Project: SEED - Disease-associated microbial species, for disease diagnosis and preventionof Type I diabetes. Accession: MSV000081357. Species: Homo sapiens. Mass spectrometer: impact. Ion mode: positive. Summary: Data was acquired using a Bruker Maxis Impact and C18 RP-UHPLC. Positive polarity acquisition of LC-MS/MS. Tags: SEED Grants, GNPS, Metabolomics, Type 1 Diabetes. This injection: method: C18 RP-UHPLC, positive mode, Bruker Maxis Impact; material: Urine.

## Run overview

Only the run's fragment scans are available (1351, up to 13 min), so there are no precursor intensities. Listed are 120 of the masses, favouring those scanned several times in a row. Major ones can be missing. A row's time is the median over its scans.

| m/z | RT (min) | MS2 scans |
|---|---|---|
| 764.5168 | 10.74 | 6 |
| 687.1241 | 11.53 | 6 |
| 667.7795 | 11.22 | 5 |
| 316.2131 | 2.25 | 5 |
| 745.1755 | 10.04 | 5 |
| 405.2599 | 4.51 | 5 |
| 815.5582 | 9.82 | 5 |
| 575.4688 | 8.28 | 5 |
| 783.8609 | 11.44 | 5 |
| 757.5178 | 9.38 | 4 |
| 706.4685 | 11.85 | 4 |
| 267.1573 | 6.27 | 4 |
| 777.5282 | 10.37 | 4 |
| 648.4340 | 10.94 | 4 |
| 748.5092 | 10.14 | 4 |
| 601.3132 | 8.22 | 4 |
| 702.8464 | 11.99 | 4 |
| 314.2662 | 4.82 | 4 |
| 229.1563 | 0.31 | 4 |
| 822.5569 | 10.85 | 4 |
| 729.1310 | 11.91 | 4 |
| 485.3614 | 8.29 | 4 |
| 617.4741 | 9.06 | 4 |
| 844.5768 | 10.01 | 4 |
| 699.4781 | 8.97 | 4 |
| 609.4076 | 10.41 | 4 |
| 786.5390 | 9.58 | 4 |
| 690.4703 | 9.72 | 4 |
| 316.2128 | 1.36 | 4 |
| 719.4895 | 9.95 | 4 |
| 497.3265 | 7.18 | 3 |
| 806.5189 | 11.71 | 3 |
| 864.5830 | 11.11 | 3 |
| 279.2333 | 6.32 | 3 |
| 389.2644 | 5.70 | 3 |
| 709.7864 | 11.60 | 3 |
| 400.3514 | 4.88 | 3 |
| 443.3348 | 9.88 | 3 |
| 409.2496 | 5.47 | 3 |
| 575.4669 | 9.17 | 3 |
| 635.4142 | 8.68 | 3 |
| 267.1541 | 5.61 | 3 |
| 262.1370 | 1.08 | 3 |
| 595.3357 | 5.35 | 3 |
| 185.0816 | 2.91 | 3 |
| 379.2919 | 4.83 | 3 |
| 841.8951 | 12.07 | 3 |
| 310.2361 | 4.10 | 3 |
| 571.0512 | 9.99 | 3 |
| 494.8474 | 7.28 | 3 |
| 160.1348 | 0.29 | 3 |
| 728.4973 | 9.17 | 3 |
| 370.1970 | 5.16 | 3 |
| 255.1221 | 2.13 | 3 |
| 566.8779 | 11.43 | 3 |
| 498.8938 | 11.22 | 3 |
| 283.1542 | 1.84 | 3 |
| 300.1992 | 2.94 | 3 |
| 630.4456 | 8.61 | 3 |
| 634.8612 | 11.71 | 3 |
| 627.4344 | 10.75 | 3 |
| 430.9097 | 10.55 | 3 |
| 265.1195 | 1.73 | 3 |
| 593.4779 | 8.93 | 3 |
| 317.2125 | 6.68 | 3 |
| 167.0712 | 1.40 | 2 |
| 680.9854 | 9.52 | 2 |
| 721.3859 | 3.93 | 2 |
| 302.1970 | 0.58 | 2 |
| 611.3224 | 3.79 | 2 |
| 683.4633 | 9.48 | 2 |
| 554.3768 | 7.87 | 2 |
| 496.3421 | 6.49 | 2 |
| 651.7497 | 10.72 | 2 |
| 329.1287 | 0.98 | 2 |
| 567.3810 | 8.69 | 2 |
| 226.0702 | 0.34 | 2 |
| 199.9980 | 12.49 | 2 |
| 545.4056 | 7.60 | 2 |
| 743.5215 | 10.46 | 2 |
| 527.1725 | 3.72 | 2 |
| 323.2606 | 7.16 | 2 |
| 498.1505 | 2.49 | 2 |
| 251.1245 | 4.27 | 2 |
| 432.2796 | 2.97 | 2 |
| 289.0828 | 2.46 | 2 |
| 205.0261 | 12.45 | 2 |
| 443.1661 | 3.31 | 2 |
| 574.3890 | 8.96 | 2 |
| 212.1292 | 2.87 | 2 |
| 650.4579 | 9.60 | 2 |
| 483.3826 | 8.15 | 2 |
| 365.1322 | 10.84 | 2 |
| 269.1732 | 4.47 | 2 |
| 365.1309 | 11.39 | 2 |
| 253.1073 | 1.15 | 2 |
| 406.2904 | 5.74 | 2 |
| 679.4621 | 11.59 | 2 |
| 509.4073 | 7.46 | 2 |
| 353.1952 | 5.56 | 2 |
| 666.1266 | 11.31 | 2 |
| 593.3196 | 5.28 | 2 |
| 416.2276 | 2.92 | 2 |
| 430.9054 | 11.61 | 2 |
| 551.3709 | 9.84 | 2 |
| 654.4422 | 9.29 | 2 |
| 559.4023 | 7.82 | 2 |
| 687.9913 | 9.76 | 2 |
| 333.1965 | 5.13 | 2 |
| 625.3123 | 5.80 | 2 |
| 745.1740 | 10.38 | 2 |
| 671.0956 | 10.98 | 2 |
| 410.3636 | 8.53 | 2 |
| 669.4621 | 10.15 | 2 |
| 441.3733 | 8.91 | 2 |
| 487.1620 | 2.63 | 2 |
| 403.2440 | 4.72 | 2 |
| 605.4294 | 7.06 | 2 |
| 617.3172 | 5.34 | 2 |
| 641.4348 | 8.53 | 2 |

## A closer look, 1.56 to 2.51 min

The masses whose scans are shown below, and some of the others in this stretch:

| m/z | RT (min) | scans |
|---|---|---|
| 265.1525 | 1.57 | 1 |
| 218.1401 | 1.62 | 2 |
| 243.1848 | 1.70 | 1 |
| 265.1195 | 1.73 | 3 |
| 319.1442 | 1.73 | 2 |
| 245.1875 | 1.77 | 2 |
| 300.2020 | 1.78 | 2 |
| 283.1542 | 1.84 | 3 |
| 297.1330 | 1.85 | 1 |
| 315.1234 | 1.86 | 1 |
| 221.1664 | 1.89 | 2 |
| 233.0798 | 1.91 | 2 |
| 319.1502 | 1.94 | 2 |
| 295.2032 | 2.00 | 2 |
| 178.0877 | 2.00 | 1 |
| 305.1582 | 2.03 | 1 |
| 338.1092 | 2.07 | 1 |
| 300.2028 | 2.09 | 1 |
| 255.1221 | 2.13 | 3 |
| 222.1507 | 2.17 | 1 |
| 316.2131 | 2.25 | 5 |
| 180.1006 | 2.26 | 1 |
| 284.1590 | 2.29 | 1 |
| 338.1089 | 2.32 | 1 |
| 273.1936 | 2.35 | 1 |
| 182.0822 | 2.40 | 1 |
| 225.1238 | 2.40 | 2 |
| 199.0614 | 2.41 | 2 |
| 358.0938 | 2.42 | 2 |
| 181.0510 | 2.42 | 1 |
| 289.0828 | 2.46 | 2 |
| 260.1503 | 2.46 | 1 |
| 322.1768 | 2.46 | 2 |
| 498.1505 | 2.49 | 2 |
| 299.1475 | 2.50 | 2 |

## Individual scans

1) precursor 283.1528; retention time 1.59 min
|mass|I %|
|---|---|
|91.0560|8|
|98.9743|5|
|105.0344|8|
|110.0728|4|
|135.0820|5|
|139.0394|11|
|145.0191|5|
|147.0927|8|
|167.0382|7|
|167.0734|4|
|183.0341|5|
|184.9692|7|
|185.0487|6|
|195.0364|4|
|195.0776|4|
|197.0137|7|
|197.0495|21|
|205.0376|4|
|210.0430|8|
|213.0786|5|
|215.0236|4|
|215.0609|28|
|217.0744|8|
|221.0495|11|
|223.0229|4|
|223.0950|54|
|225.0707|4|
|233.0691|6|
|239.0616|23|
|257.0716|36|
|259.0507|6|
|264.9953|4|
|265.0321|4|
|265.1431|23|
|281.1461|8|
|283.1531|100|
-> Ion formula probably C13H24NaO5+.

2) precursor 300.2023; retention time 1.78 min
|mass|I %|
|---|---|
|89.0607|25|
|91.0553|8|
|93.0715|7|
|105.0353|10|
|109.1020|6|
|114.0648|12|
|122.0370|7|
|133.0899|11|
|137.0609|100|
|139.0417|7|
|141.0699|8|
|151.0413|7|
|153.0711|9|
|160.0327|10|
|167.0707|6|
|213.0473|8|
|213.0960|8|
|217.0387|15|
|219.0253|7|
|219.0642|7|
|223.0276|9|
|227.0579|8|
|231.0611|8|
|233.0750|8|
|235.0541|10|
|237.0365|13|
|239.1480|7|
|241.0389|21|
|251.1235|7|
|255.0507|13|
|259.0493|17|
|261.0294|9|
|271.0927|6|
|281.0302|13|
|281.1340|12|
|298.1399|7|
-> Tentatively Hexaethylene glycol, OCCOCCOCCOCCOCCOCCO or a related isomer (C12H26O7, [M+NH4]+). This scan alone may not settle the call. Estimated probability 0.57.
Structure candidates for C12H26O7 [M+NH4]+, most likely first: 0.35 Hexaethylene glycol, OCCOCCOCCOCCOCCOCCO; 0.65 other
Assigned peaks: 239.1480: C10H23O6+ loss of C2H7NO; 213.0960: C7H17O7+ loss of C5H13N; 141.0699: C11H9+; 137.0609: C8H9O2+; 109.1020: C8H13+; 105.0353: C7H5O+; 93.0715: C7H9+; 91.0553: C7H7+; 89.0607: C4H9O2+

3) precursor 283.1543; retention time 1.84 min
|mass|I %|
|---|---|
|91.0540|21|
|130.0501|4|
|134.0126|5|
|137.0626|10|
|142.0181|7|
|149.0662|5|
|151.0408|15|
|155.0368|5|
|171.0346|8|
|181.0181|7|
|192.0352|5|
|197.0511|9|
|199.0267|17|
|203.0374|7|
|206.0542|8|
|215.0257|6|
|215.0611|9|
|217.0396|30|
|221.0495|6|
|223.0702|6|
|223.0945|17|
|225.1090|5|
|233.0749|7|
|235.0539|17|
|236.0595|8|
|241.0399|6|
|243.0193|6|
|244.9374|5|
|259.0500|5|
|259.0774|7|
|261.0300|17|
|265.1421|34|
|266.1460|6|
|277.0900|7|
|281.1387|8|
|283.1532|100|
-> Ion formula probably C15H23O5+.

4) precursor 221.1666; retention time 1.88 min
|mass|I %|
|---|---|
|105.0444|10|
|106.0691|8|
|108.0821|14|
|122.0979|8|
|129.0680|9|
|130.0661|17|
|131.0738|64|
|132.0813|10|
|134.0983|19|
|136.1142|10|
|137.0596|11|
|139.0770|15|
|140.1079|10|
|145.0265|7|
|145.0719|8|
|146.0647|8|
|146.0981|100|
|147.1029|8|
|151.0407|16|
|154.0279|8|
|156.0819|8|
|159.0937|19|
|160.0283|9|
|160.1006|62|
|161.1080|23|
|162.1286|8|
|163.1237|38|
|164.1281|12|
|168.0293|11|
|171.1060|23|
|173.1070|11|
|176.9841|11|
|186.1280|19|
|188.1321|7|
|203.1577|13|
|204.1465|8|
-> C13H21N2O+; most likely C13H20N2O as [M+H]+. No structure assigned. Estimated probability 0.79.
Assigned peaks: 186.1280: C13H16N+ loss of H2O + NH3; 173.1070: C11H13N2+; 163.1237: C10H15N2+ loss of C3H6O; 162.1286: C11H16N+ loss of C2H5NO; 161.1080: C10H13N2+ loss of C3H8O; 146.0981: C10H12N+ loss of C3H9NO; 140.1079: C8H14NO+ loss of C5H7N; 134.0983: C9H12N+ loss of C4H9NO; 132.0813: C9H10N+ loss of C4H11NO; 129.0680: C10H9+; 122.0979: C8H12N+ loss of C5H9NO; 108.0821: C7H10N+; 105.0444: C6H5N2+

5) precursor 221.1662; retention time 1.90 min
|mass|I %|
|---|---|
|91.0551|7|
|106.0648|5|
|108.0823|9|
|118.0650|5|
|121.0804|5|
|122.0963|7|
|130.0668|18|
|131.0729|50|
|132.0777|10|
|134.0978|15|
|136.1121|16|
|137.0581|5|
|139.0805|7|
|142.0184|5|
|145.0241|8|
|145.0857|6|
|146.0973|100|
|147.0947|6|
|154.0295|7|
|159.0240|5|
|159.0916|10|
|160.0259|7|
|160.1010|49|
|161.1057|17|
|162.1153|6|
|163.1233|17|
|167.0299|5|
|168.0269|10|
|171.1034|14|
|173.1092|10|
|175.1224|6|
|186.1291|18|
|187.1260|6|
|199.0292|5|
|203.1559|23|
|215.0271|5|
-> C13H21N2O+; most likely C13H20N2O as [M+H]+. No structure assigned. Estimated probability 0.80.
Assigned peaks: 203.1559: C13H19N2+ loss of H2O; 186.1291: C13H16N+ loss of H2O + NH3; 175.1224: C11H15N2+ loss of C2H6O; 173.1092: C11H13N2+; 163.1233: C10H15N2+ loss of C3H6O; 159.0916: C10H11N2+; 146.0973: C10H12N+ loss of C3H9NO; 136.1121: C9H14N+ loss of C4H7NO; 134.0978: C9H12N+ loss of C4H9NO; 122.0963: C8H12N+ loss of C5H9NO; 118.0650: C8H8N+; 108.0823: C7H10N+; 106.0648: C7H8N+; 91.0551: C7H7+

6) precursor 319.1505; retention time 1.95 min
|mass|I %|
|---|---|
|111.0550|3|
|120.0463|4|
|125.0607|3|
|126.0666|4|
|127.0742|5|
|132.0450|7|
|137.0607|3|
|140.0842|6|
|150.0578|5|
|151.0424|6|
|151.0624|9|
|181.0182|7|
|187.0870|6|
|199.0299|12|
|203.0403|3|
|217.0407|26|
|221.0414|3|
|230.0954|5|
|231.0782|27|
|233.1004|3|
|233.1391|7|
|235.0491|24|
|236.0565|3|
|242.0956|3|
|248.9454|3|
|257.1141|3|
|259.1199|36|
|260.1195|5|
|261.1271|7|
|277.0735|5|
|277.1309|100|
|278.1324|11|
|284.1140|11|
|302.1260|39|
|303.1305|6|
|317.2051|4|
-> Ion formula probably C14H19N6O3+. This scan alone may not settle the call. Estimated probability 0.70.
Assigned peaks: 302.1260: C14H16N5O3+ loss of NH3; 284.1140: C14H14N5O2+ loss of H2O + NH3; 277.1309: C13H17N4O3+ loss of CH2N2; 259.1199: C13H15N4O2+ loss of CH4N2O; 233.1391: C12H17N4O+ loss of C2H2N2O2; 231.0782: C12H11N2O3+ loss of C2H8N4; 187.0870: C11H11N2O+; 151.0624: C6H7N4O+; 132.0450: C8H6NO+; 126.0666: C5H8N3O+

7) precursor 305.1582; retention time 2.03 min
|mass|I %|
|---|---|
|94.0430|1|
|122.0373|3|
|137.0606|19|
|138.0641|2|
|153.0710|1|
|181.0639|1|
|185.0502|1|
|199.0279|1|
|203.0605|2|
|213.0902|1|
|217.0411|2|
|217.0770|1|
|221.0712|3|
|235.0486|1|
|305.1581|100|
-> Likely Hexaethylene glycol, OCCOCCOCCOCCOCCOCCO (C12H26O7, [M+Na]+). Another ion of the same compound would help confirm this. Estimated probability 0.72.
Assigned peaks: 305.1581: C12H26NaO7+ precursor; 137.0606: C8H9O2+

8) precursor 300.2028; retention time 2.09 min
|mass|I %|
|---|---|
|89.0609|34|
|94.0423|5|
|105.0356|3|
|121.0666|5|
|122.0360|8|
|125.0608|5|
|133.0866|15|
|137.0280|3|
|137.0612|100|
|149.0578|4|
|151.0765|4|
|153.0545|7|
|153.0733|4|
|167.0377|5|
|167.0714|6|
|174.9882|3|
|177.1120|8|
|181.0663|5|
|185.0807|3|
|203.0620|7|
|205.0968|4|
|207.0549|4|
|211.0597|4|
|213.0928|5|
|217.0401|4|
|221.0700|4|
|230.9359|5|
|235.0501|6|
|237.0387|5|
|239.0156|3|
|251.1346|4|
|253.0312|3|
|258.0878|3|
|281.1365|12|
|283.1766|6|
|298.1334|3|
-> Comes out with scan 7, and together they fit one molecule, C12H26O7, as [M+Na]+ there and [M+NH4]+ here. [M+NH4]+ of C12H26O7; best candidate, uncertain: Hexaethylene glycol, OCCOCCOCCOCCOCCOCCO. This scan alone may not settle the call. Estimated probability 0.67.
Structure candidates for C12H26O7 [M+NH4]+, most likely first: 0.67 Hexaethylene glycol, OCCOCCOCCOCCOCCOCCO; 0.33 other
Assigned peaks: 283.1766: C12H27O7+ loss of NH3; 153.0545: C8H9O3+; 151.0765: C9H11O2+; 137.0612: C8H9O2+; 133.0866: C6H13O3+; 125.0608: C7H9O2+; 121.0666: C8H9O+; 89.0609: C4H9O2+

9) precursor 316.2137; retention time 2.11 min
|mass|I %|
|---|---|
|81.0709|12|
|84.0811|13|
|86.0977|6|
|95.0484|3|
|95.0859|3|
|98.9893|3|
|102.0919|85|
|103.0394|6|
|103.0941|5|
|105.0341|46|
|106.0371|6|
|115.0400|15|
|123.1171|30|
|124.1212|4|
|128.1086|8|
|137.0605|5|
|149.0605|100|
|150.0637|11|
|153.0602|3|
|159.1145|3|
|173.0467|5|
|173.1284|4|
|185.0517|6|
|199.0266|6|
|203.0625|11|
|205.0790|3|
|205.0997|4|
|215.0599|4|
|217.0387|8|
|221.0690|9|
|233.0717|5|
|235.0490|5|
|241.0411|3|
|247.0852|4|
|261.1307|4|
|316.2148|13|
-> Ion formula probably C16H30NO5+. This scan alone may not settle the call. Estimated probability 0.71.
Assigned peaks: 316.2148: C16H30NO5+ precursor; 149.0605: C9H9O2+; 137.0605: C8H9O2+; 128.1086: C7H14NO+; 123.1171: C9H15+; 115.0400: C5H7O3+; 105.0341: C7H5O+; 103.0394: C4H7O3+; 102.0919: C5H12NO+; 86.0977: C5H12N+; 84.0811: C5H10N+; 81.0709: C6H9+

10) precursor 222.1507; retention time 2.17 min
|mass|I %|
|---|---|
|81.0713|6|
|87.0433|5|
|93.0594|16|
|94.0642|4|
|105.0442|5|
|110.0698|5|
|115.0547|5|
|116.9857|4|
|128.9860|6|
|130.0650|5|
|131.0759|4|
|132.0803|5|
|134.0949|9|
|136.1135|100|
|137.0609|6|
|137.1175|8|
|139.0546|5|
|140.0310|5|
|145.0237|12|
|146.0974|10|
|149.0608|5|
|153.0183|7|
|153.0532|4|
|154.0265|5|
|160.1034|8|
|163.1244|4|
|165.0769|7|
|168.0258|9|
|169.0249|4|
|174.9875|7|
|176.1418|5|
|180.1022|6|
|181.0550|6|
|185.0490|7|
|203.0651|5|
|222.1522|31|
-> Ion formula probably C13H20NO2+. Estimated probability 0.80.
Assigned peaks: 180.1022: C10H14NO2+ loss of C3H6; 176.1418: C12H18N+ loss of CH2O2; 149.0608: C9H9O2+ loss of C4H11N; 146.0974: C10H12N+ loss of C3H8O2; 137.0609: C8H9O2+ loss of C5H11N; 136.1135: C9H14N+ loss of C4H6O2; 134.0949: C9H12N+ loss of C4H8O2; 132.0803: C9H10N+ loss of C4H10O2; 115.0547: C9H7+; 87.0433: C4H7O2+; 81.0713: C6H9+

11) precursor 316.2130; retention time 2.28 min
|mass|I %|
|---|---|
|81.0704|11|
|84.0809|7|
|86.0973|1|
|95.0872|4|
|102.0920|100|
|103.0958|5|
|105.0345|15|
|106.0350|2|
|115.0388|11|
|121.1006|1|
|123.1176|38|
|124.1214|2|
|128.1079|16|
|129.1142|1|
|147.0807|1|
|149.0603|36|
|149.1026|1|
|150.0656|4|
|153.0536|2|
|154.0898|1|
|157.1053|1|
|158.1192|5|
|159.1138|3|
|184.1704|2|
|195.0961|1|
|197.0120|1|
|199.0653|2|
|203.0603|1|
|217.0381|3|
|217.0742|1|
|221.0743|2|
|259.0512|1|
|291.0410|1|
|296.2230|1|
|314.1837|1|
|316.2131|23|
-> C16H30NO5+; most likely C16H29NO5 as [M+H]+. No structure assigned. Estimated probability 0.88.
Structure candidates for C16H29NO5 [M+H]+, most likely first: 0.21 COC(=O)CCC(=O)OCCN1C(C)(C)CC(O)CC1(C)C; 0.06 COC(=O)CCC(=O)OC1CC(C)(C)N(CCO)C(C)(C)C1 (in silico); 0.73 other
Assigned peaks: 316.2131: C16H30NO5+ precursor; 158.1192: C8H16NO2+; 149.0603: C9H9O2+; 128.1079: C7H14NO+; 123.1176: C9H15+; 115.0388: C5H7O3+; 105.0345: C7H5O+; 102.0920: C5H12NO+; 84.0809: C5H10N+; 81.0704: C6H9+

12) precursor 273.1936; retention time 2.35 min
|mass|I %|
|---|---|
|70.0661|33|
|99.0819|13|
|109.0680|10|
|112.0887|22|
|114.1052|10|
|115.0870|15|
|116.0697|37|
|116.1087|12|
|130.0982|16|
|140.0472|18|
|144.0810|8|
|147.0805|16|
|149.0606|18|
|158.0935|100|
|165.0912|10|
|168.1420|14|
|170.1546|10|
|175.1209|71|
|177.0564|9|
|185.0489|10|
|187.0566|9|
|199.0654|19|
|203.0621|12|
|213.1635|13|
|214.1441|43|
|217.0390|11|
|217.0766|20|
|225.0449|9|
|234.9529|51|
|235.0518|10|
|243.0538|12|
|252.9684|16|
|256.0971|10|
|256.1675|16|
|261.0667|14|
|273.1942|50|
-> C12H25N4O3+; most likely C12H24N4O3 as [M+H]+. No structure assigned. Estimated probability 0.80. Class: Carboxylic acids and derivatives.
Structure candidates for C12H24N4O3 [M+H]+, most likely first: 0.11 Arg-C6:0, CCCCCC(=O)NC(CCCNC(=N)N)C(=O)O (in silico); 0.06 CC(C)CCC(=O)NC(CCCNC(=N)N)C(=O)O (in silico); 0.03 CCCC(C)C(=O)NC(CCCNC(=N)N)C(=O)O (in silico); 0.80 other
Assigned peaks: 273.1942: C12H25N4O3+ precursor; 256.1675: C12H22N3O3+ loss of NH3; 214.1441: C11H20NO3+ loss of CH5N3; 170.1546: C10H20NO+; 165.0912: C10H13O2+; 158.0935: C6H12N3O2+; 149.0606: C9H9O2+; 147.0805: C10H11O+; 144.0810: C10H10N+; 130.0982: C5H12N3O+; 116.1087: C6H14NO+; 116.0697: C5H10NO2+; 115.0870: C5H11N2O+; 99.0819: C6H11O+; 70.0661: C4H8N+

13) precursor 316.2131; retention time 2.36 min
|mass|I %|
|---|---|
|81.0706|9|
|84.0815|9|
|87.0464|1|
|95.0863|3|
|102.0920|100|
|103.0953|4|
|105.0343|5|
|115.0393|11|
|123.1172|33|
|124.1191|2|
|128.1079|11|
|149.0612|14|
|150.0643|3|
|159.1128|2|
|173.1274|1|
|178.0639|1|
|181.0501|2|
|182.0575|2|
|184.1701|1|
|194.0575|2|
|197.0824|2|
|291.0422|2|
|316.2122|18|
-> C16H30NO5+; most likely C16H29NO5 as [M+H]+. No structure assigned. Estimated probability 0.89. Class: Fatty Acyls.
Structure candidates for C16H29NO5 [M+H]+, most likely first: 0.11 COC(=O)CCC(=O)OCCN1C(C)(C)CC(O)CC1(C)C; 0.03 CC1(C)CC(OC(=O)CCCC(=O)O)CC(C)(C)N1CCO (in silico); 0.03 COC(=O)CCC(=O)OC1CC(C)(C)N(CCO)C(C)(C)C1 (in silico); 0.83 other
Assigned peaks: 316.2122: C16H30NO5+ precursor; 149.0612: C9H9O2+; 128.1079: C7H14NO+; 123.1172: C9H15+; 115.0393: C5H7O3+; 105.0343: C7H5O+; 102.0920: C5H12NO+; 84.0815: C5H10N+; 81.0706: C6H9+

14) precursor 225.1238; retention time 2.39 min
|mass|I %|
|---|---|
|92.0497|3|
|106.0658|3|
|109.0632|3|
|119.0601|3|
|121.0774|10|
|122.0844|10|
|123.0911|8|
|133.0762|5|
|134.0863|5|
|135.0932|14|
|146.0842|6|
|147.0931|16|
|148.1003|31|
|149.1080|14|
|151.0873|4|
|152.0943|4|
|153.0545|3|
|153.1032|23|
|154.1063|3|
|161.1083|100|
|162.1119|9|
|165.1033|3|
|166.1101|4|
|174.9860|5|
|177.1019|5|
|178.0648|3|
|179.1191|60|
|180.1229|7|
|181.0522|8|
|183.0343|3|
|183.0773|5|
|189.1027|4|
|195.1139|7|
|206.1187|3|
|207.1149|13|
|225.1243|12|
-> C11H17N2O3+; most likely C11H16N2O3 as [M+H]+. No structure assigned. Estimated probability 0.95.
Assigned peaks: 225.1243: C11H17N2O3+ precursor; 207.1149: C11H15N2O2+ loss of H2O; 195.1139: C10H15N2O2+ loss of CH2O; 183.0773: C8H11N2O3+ loss of C3H6; 179.1191: C10H15N2O+ loss of CH2O2; 177.1019: C10H13N2O+ loss of CH4O2; 161.1083: C10H13N2+ loss of CH2O2 + H2O; 153.1032: C8H13N2O+ loss of C3H4O2; 149.1080: C9H13N2+ loss of C2H4O3; 147.0931: C9H11N2+ loss of C2H6O3; 135.0932: C8H11N2+ loss of C3H6O3; 133.0762: C8H9N2+ loss of C3H8O3; 123.0911: C7H11N2+; 121.0774: C7H9N2+

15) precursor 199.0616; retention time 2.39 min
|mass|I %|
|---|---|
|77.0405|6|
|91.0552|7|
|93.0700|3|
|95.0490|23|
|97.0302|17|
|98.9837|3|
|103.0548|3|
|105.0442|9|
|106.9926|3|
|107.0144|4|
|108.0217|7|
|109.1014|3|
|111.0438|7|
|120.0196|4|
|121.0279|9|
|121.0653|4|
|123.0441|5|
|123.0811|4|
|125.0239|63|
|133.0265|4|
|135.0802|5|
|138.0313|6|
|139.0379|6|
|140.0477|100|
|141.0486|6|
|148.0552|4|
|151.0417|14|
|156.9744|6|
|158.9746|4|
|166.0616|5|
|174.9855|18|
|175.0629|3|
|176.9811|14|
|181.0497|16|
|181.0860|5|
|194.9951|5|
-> [M+H]+ of C9H10O5; best candidate, uncertain: Syringic acid, COc1cc(C(=O)O)cc(OC)c1O. Estimated probability 0.70. Class: Benzene and substituted derivatives.
Structure candidates for C9H10O5 [M+H]+, most likely first: 0.70 Syringic acid, COc1cc(C(=O)O)cc(OC)c1O; 0.30 other
Assigned peaks: 181.0497: C9H9O4+ loss of H2O; 139.0379: C7H7O3+ loss of C2H4O2; 125.0239: C6H5O3+ loss of C3H6O2; 123.0441: C7H7O2+ loss of C2H4O3; 121.0279: C7H5O2+ loss of C2H6O3; 111.0438: C6H7O2+ loss of C3H4O3; 97.0302: C5H5O2+; 95.0490: C6H7O+; 91.0552: C7H7+

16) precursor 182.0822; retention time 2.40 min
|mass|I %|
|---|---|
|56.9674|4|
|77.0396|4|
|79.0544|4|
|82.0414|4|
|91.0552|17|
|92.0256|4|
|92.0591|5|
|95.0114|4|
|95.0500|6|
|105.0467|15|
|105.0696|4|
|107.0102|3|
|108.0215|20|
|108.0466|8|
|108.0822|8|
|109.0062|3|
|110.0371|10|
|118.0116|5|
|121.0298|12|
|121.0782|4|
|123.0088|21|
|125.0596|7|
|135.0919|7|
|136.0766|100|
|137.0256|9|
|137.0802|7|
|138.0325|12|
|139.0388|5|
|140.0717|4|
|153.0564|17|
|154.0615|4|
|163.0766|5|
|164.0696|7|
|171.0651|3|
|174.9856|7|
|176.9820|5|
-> C9H12NO3+; most likely C9H11NO3 as [M+H]+. No structure assigned. Estimated probability 0.76.
Assigned peaks: 164.0696: C9H10NO2+ loss of H2O; 153.0564: C8H9O3+ loss of CH3N; 139.0388: C7H7O3+ loss of C2H5N; 136.0766: C8H10NO+ loss of CH2O2; 125.0596: C7H9O2+ loss of C2H3NO; 121.0298: C7H5O2+ loss of C2H7NO; 108.0822: C7H10N+ loss of C2H2O3; 95.0500: C6H7O+ loss of C3H5NO2; 95.0114: C5H3O2+ loss of C4H9NO; 91.0552: C7H7+ loss of C2H5NO3

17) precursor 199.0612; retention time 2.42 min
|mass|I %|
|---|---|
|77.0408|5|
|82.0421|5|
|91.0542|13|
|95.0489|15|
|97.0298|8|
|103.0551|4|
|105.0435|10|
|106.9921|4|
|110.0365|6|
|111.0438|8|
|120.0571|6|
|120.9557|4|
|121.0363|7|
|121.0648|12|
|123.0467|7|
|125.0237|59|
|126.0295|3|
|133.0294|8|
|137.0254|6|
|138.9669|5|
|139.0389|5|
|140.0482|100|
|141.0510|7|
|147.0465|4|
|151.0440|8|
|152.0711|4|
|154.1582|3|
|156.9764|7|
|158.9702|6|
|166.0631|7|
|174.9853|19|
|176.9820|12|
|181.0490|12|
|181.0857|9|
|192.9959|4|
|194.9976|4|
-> [M+H]+ of C9H10O5; best candidate, uncertain: Syringic acid, COc1cc(C(=O)O)cc(OC)c1O. Estimated probability 0.56.
Structure candidates for C9H10O5 [M+H]+, most likely first: 0.56 Syringic acid, COc1cc(C(=O)O)cc(OC)c1O; 0.22 3-Hydroxy-4,5-dimethoxybenzoic acid, COc1cc(C(=O)O)cc(O)c1OC; 0.22 other
Assigned peaks: 181.0490: C9H9O4+ loss of H2O; 139.0389: C7H7O3+ loss of C2H4O2; 133.0294: C8H5O2+; 125.0237: C6H5O3+ loss of C3H6O2; 121.0648: C8H9O+ loss of CH2O4; 111.0438: C6H7O2+ loss of C3H4O3; 97.0298: C5H5O2+; 95.0489: C6H7O+; 91.0542: C7H7+

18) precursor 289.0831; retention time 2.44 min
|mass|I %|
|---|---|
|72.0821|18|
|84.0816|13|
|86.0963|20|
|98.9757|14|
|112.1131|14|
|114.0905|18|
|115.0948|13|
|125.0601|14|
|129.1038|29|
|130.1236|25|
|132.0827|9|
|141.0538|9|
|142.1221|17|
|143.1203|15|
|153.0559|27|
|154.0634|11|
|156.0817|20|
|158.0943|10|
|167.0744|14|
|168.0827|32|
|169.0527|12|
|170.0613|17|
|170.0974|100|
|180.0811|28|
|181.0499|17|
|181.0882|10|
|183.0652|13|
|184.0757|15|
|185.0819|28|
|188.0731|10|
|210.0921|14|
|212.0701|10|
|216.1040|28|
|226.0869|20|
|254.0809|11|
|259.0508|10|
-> Likely calcium adduct ion: CaC10H19NO6+. Estimated probability 0.50.

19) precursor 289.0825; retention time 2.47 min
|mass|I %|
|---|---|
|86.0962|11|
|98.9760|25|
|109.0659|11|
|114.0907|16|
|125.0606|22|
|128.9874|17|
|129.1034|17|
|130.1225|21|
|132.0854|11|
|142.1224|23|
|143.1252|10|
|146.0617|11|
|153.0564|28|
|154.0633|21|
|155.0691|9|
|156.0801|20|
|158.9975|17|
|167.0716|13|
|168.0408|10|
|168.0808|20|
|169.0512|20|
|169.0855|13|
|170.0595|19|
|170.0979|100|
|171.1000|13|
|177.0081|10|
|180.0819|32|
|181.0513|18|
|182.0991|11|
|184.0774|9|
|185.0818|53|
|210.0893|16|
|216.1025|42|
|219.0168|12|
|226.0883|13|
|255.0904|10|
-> Likely calcium adduct ion: CaC10H19NO6+. Estimated probability 0.50.

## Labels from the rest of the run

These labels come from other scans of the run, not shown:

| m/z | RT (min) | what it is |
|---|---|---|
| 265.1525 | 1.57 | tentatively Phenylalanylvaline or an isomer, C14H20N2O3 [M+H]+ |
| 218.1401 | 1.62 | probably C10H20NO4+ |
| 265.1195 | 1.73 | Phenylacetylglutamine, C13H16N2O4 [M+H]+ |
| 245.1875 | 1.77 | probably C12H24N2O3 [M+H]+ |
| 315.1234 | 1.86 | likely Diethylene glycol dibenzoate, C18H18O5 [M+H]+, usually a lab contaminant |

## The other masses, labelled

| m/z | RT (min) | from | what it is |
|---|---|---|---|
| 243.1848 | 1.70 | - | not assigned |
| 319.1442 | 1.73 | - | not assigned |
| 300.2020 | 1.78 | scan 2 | tentatively Hexaethylene glycol or an isomer, C12H26O7 [M+NH4]+, usually a lab contaminant |
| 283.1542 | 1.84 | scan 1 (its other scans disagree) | tentatively C13H24NaO5+ |
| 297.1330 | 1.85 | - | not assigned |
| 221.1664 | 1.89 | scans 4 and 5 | probably C13H20N2O [M+H]+ |
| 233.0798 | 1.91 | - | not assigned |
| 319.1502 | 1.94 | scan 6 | tentatively C14H19N6O3+ |
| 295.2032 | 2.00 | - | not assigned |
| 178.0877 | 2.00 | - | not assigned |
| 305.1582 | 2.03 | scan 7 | likely Hexaethylene glycol, C12H26O7 [M+Na]+, usually a lab contaminant |
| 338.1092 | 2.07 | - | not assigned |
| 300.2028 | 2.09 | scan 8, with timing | probably [M+NH4]+ of the molecule that gives 305.1582 (likely Hexaethylene glycol), usually a lab contaminant |
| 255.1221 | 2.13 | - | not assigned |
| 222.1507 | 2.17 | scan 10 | tentatively C13H20NO2+ |
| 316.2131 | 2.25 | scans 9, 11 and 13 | probably C16H29NO5 [M+H]+ |
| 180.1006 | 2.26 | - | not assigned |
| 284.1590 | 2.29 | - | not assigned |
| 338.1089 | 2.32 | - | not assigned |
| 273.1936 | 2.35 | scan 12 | probably C12H24N4O3 [M+H]+ |
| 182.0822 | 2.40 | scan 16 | probably C9H11NO3 [M+H]+ |
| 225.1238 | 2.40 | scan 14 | probably C11H16N2O3 [M+H]+ |
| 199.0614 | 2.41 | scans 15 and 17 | tentatively Syringic acid, C9H10O5 [M+H]+ |
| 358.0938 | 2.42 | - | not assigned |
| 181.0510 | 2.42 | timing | probably [M+H-H2O]+ of the molecule that gives 199.0614 (tentatively Syringic acid) |
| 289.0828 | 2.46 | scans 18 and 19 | probably a calcium adduct ion |
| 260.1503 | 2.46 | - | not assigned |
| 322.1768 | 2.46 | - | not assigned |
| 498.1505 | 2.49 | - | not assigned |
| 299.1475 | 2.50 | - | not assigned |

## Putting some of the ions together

- At 2.03 min, 2 masses probably come from one molecule, likely Hexaethylene glycol (C12H26O7), usually a lab contaminant: 305.1582 [M+Na]+ and 300.2028 [M+NH4]+.
- At 2.41 min, 2 masses probably come from one molecule, tentatively Syringic acid (C9H10O5): 199.0614 [M+H]+ and 181.0510 [M+H-H2O]+.